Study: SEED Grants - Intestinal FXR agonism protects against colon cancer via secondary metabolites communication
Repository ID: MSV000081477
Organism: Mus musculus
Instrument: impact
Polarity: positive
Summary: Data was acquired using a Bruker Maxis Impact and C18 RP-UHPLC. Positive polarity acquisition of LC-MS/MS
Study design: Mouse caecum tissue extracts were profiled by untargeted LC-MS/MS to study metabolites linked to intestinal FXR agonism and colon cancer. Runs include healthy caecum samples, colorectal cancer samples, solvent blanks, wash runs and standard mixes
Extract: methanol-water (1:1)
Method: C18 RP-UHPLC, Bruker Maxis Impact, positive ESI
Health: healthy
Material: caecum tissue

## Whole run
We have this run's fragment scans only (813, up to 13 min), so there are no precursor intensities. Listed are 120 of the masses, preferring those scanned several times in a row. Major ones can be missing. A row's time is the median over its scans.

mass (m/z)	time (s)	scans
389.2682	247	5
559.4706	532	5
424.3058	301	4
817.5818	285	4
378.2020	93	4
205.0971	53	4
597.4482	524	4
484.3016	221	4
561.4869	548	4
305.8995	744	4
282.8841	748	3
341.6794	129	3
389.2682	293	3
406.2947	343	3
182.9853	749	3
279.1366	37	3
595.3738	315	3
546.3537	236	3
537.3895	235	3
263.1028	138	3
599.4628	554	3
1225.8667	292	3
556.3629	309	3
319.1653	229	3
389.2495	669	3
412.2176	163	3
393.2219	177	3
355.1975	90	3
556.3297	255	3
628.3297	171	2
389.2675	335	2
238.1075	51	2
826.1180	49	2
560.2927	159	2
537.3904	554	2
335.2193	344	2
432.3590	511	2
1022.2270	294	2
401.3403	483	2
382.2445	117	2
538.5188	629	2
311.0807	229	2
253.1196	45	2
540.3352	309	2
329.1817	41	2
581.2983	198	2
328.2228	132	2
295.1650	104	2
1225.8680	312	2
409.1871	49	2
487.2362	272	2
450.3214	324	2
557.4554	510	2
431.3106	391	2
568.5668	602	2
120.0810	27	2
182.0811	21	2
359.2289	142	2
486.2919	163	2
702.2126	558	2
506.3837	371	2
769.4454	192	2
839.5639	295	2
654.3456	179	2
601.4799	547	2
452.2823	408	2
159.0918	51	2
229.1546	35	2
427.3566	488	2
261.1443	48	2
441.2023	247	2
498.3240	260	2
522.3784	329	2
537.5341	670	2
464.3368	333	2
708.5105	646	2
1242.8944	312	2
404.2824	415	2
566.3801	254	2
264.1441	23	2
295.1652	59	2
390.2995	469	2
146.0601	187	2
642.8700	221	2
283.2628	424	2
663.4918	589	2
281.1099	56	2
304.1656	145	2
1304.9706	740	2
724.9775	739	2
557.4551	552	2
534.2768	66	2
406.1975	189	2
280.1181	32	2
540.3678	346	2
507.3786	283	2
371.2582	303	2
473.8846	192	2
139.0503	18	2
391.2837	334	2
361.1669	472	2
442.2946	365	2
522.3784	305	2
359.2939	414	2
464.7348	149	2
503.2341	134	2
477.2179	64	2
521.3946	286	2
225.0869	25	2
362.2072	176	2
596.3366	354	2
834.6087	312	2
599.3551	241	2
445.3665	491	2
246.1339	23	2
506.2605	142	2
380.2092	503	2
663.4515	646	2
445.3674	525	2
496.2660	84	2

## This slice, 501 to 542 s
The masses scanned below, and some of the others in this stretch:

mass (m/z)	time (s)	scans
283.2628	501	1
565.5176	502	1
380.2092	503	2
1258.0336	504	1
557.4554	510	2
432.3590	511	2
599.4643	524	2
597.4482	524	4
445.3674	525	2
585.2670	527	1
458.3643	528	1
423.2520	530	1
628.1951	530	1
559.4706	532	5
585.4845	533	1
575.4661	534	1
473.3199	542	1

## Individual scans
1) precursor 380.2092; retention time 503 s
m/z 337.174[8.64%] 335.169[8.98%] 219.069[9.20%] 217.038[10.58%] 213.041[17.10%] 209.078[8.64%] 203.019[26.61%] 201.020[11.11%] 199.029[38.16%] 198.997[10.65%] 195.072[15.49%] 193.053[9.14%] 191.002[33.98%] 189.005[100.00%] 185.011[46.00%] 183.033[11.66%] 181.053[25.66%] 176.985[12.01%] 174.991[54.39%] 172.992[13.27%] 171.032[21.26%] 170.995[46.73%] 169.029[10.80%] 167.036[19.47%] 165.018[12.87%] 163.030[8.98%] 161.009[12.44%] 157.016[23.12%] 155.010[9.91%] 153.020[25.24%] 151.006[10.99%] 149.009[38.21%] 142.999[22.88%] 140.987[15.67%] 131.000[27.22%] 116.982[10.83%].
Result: Reads as metal adduct ion. (p = 0.60)

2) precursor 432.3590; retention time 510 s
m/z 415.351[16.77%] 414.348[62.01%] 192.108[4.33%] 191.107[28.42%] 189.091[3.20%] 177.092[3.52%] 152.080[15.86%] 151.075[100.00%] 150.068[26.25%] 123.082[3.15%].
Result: Losses from the precursor: H2O to 414.348. Fragments with one fitting formula: 151.075 C9H11O2+. Ranked ion formulas (unconfirmed): C26H46N3O2+, score 0.16; C24H51NO3P+, score 0.12. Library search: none.

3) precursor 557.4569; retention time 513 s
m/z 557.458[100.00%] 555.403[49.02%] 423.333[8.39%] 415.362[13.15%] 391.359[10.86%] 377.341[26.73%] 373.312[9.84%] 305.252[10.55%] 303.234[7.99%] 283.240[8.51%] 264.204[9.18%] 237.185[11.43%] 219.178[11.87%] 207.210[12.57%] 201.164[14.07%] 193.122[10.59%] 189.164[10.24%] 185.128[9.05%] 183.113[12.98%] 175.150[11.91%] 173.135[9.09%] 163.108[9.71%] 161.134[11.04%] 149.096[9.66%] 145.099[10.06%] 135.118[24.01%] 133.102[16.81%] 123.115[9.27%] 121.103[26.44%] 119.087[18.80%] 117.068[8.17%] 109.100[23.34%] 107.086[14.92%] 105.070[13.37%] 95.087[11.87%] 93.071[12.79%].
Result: Ion formula probably C36H61O4+. A better scan would help confirm this.

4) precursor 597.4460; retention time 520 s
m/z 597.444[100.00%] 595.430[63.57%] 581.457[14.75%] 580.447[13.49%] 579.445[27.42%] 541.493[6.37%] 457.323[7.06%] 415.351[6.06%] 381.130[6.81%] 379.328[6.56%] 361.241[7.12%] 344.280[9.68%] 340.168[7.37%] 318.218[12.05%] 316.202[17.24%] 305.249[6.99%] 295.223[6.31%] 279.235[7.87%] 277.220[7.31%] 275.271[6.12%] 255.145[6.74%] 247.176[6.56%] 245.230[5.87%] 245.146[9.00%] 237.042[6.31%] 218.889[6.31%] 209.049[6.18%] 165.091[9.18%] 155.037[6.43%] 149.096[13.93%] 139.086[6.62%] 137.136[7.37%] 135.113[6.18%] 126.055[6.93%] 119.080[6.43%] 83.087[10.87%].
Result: Fragments with one fitting formula: 165.091 C10H13O2+, 149.096 C10H13O+, 139.086 C7H11N2O+, 126.055 C6H8NO2+. No confident formula. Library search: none.

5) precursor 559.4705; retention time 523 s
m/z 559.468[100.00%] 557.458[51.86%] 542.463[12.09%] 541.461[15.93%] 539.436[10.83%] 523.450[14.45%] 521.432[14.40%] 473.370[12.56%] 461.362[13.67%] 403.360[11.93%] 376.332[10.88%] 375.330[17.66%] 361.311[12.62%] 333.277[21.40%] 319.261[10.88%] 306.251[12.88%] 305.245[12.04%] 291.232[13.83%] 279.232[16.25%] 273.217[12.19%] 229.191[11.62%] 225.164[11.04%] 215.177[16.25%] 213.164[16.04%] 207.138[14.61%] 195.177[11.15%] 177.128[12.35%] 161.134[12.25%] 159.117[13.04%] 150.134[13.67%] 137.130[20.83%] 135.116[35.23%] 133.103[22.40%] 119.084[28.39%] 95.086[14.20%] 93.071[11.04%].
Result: Losses from the precursor: 2 H2O to 523.450. Fragments with one fitting formula: 159.117 C12H15+, 135.116 C10H15+, 95.086 C7H11+. No confident formula. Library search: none.

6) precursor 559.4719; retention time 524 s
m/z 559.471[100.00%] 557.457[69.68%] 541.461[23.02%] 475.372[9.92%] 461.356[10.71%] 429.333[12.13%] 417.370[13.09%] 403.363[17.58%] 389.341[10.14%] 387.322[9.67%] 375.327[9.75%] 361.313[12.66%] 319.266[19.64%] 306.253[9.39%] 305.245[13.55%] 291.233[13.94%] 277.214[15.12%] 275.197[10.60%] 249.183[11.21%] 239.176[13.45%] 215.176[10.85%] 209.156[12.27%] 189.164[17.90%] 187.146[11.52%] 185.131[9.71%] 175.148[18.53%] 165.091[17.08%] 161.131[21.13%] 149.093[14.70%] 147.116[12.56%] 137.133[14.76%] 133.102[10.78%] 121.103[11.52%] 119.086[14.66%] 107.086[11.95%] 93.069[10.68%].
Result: Ion formula probably C36H63O4+.

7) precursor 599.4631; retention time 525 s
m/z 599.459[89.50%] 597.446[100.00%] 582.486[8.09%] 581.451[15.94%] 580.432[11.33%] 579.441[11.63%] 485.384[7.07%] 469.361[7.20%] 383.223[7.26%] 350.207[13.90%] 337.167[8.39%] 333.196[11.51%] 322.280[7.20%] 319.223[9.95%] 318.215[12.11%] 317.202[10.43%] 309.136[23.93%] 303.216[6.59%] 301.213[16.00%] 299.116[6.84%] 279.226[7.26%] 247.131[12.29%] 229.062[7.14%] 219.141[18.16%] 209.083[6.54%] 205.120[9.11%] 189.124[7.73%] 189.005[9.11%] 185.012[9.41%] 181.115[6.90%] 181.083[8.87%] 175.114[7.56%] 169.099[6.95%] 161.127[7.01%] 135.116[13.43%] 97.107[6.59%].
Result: Losses from the precursor: H2O to 581.451. Fragments with one fitting formula: 135.116 C10H15+. No confident formula. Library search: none.

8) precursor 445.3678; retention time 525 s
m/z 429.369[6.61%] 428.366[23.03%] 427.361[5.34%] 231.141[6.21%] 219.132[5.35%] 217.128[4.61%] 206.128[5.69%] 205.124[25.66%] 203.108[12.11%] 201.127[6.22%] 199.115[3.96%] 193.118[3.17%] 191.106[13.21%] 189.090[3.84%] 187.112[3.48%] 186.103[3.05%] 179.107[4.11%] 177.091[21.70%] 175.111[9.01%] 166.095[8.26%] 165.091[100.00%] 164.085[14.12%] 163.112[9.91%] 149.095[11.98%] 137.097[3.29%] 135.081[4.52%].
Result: Ion formula C29H49O3+; adduct and structure open. (p = 0.98). Likely class: Prenol lipids. A better scan would help confirm this.
Annotated peaks:
  135.081 C9H11O+
  163.112 C11H15O+
  165.091 C10H13O2+
  175.111 C12H15O+
  177.091 C11H13O2+
  179.107 C11H15O2+
  191.106 C12H15O2+
  201.127 C14H17O+
  428.366 C29H48O2+•

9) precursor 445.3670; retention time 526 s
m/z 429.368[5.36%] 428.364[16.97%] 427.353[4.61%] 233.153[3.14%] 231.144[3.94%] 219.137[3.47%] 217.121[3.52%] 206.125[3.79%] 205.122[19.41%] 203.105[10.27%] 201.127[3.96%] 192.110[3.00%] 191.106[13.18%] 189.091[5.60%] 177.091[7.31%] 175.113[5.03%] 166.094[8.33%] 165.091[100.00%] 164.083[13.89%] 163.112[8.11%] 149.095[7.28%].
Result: Ion formula C29H49O3+; adduct and structure open. (p = 1.00). Likely class: Prenol lipids.
Annotated peaks:
  163.112 C11H15O+
  164.083 C10H12O2+•
  165.091 C10H13O2+
  177.091 C11H13O2+
  189.091 C12H13O2+
  191.106 C12H15O2+
  205.122 C13H17O2+
  428.364 C29H48O2+•

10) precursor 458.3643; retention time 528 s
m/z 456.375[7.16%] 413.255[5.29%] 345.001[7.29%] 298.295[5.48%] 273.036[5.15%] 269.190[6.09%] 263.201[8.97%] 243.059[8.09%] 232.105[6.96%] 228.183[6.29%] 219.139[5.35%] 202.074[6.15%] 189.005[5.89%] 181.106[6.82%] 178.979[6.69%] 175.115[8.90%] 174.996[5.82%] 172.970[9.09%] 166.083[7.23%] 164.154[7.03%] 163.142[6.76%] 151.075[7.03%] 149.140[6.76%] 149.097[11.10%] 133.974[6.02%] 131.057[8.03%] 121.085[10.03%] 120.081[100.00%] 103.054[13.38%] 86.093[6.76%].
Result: Ion formula probably C29H48NO3+. A better scan would help confirm this. (p = 0.75).
Annotated peaks:
  103.054 C8H7+
  120.081 C8H10N+
  151.075 C9H11O2+
  219.139 C14H19O2+
  263.201 C17H27O2+
  269.190 C19H25O+

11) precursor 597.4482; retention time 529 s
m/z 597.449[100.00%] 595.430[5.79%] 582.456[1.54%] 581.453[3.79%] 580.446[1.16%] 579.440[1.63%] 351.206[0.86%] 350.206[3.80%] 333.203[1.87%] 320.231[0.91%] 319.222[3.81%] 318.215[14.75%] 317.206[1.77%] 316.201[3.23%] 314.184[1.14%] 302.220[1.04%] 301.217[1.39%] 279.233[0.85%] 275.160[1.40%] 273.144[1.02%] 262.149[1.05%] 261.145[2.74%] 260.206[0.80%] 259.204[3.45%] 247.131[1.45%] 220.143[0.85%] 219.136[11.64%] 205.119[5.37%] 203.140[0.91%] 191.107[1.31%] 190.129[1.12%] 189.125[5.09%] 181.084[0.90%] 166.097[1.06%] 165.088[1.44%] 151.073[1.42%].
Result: Ion formula probably C36H62NaO5+. Another ion of the same compound would help confirm this. (p = 0.75).
Annotated peaks:
  151.073 C7H12NaO2+
  165.088 C8H14NaO2+
  181.084 C8H14NaO3+
  189.125 C11H18NaO+
  191.107 C12H15O2+
  203.140 C12H20NaO+
  205.119 C11H18NaO2+
  219.136 C12H20NaO2+
  279.233 C18H31O2+
  301.217 C20H29O2+
  316.201 C18H29NaO3+•
  333.203 C18H30NaO4+
  579.440 C36H60NaO4+ (H2O lost)
  597.449 precursor

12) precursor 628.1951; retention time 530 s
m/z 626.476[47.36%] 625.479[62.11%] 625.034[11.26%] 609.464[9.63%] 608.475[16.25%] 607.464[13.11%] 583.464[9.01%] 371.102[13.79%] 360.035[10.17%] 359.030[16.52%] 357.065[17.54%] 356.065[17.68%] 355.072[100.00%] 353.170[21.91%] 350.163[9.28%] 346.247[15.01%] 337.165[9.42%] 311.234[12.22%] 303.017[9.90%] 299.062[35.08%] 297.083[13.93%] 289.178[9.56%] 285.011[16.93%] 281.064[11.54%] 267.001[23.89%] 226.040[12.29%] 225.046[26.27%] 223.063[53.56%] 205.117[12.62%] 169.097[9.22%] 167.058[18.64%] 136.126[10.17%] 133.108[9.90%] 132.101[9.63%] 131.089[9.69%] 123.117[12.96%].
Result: Reads as siloxane background ion. A better scan would help confirm this. (p = 0.93)

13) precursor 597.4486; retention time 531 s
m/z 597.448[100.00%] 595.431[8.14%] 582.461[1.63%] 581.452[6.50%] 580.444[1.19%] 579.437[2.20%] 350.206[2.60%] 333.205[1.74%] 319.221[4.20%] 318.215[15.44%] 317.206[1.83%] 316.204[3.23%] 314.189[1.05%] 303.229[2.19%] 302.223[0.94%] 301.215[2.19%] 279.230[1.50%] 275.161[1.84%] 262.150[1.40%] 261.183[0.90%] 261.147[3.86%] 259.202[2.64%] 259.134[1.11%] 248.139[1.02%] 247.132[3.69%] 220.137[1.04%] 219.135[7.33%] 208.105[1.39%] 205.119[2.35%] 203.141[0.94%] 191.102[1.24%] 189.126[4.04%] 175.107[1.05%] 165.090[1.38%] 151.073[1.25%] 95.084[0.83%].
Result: Ion formula probably C36H62NaO5+. Another ion of the same compound would help confirm this. (p = 0.83).
Annotated peaks:
  151.073 C7H12NaO2+
  165.090 C10H13O2+
  189.126 C11H18NaO+
  203.141 C12H20NaO+
  205.119 C11H18NaO2+
  219.135 C12H20NaO2+
  259.202 C16H28NaO+
  261.147 C14H22NaO3+
  261.183 C15H26NaO2+
  275.161 C15H24NaO3+
  279.230 C16H32NaO2+
  301.215 C18H30NaO2+
  303.229 C18H32NaO2+
  333.205 C20H29O4+
  579.437 C36H60NaO4+ (H2O lost)
  597.448 precursor

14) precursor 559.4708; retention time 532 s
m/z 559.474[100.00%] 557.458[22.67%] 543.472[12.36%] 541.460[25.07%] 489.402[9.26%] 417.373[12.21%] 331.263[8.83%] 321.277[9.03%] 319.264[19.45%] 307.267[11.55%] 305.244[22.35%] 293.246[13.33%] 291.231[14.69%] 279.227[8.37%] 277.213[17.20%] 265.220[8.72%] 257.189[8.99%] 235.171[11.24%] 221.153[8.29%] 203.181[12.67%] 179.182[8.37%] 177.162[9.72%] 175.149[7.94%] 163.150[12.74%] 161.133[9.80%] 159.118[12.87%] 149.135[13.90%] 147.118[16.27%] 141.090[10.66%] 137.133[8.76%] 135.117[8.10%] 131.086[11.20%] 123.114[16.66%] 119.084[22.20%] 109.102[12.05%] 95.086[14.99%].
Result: Ion formula probably C36H63O4+.

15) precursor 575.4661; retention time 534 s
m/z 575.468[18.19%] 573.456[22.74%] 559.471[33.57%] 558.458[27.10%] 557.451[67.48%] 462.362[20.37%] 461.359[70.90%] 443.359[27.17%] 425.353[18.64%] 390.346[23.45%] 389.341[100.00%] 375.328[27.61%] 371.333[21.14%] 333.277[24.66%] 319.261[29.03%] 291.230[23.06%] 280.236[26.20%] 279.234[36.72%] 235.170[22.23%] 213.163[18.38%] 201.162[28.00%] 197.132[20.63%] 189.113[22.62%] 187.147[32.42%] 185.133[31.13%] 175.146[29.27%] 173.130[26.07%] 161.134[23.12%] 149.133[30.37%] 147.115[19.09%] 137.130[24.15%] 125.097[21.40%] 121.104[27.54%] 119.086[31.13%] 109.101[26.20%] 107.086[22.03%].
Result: Ion formula probably C36H63O5+.

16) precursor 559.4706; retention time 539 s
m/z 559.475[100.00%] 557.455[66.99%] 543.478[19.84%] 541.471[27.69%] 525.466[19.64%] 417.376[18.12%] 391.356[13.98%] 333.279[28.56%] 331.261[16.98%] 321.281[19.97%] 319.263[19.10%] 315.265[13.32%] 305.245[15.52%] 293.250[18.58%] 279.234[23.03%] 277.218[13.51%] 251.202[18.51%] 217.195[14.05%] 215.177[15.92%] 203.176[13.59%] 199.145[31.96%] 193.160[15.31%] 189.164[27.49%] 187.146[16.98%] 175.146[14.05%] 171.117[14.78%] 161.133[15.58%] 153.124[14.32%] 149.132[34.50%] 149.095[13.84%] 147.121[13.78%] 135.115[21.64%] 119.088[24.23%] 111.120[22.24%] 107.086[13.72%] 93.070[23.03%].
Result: Ion formula probably C36H63O4+. A better scan would help confirm this.

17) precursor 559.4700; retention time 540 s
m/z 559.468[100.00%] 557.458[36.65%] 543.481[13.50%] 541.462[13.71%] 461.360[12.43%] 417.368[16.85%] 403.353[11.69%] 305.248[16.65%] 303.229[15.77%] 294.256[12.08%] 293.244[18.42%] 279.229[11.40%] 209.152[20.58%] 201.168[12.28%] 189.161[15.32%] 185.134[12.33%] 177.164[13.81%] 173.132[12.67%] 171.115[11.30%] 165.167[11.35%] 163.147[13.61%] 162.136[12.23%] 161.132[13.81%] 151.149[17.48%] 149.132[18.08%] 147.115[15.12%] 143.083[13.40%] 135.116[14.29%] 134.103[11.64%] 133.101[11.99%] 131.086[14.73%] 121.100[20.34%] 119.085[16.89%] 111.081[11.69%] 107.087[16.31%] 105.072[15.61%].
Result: Fragments with one fitting formula: 161.132 C12H17+, 151.149 C11H19+, 149.132 C11H17+, 135.116 C10H15+, 133.101 C10H13+, 119.085 C9H11+, 111.081 C7H11O+. No confident formula. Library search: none.

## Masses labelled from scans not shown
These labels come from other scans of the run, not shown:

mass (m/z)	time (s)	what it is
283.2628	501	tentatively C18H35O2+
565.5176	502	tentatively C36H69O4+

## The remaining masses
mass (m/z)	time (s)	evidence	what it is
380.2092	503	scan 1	probably a metal adduct ion
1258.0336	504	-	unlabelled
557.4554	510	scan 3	tentatively C36H61O4+
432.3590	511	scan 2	unlabelled
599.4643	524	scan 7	unlabelled
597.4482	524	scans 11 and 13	tentatively C36H62NaO5+
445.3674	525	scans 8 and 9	probably C29H49O3+
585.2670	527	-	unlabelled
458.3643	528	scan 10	tentatively C29H48NO3+
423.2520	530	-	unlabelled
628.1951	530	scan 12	probably a siloxane background ion
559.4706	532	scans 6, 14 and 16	tentatively C36H63O4+
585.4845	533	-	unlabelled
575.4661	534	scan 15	tentatively C36H63O5+
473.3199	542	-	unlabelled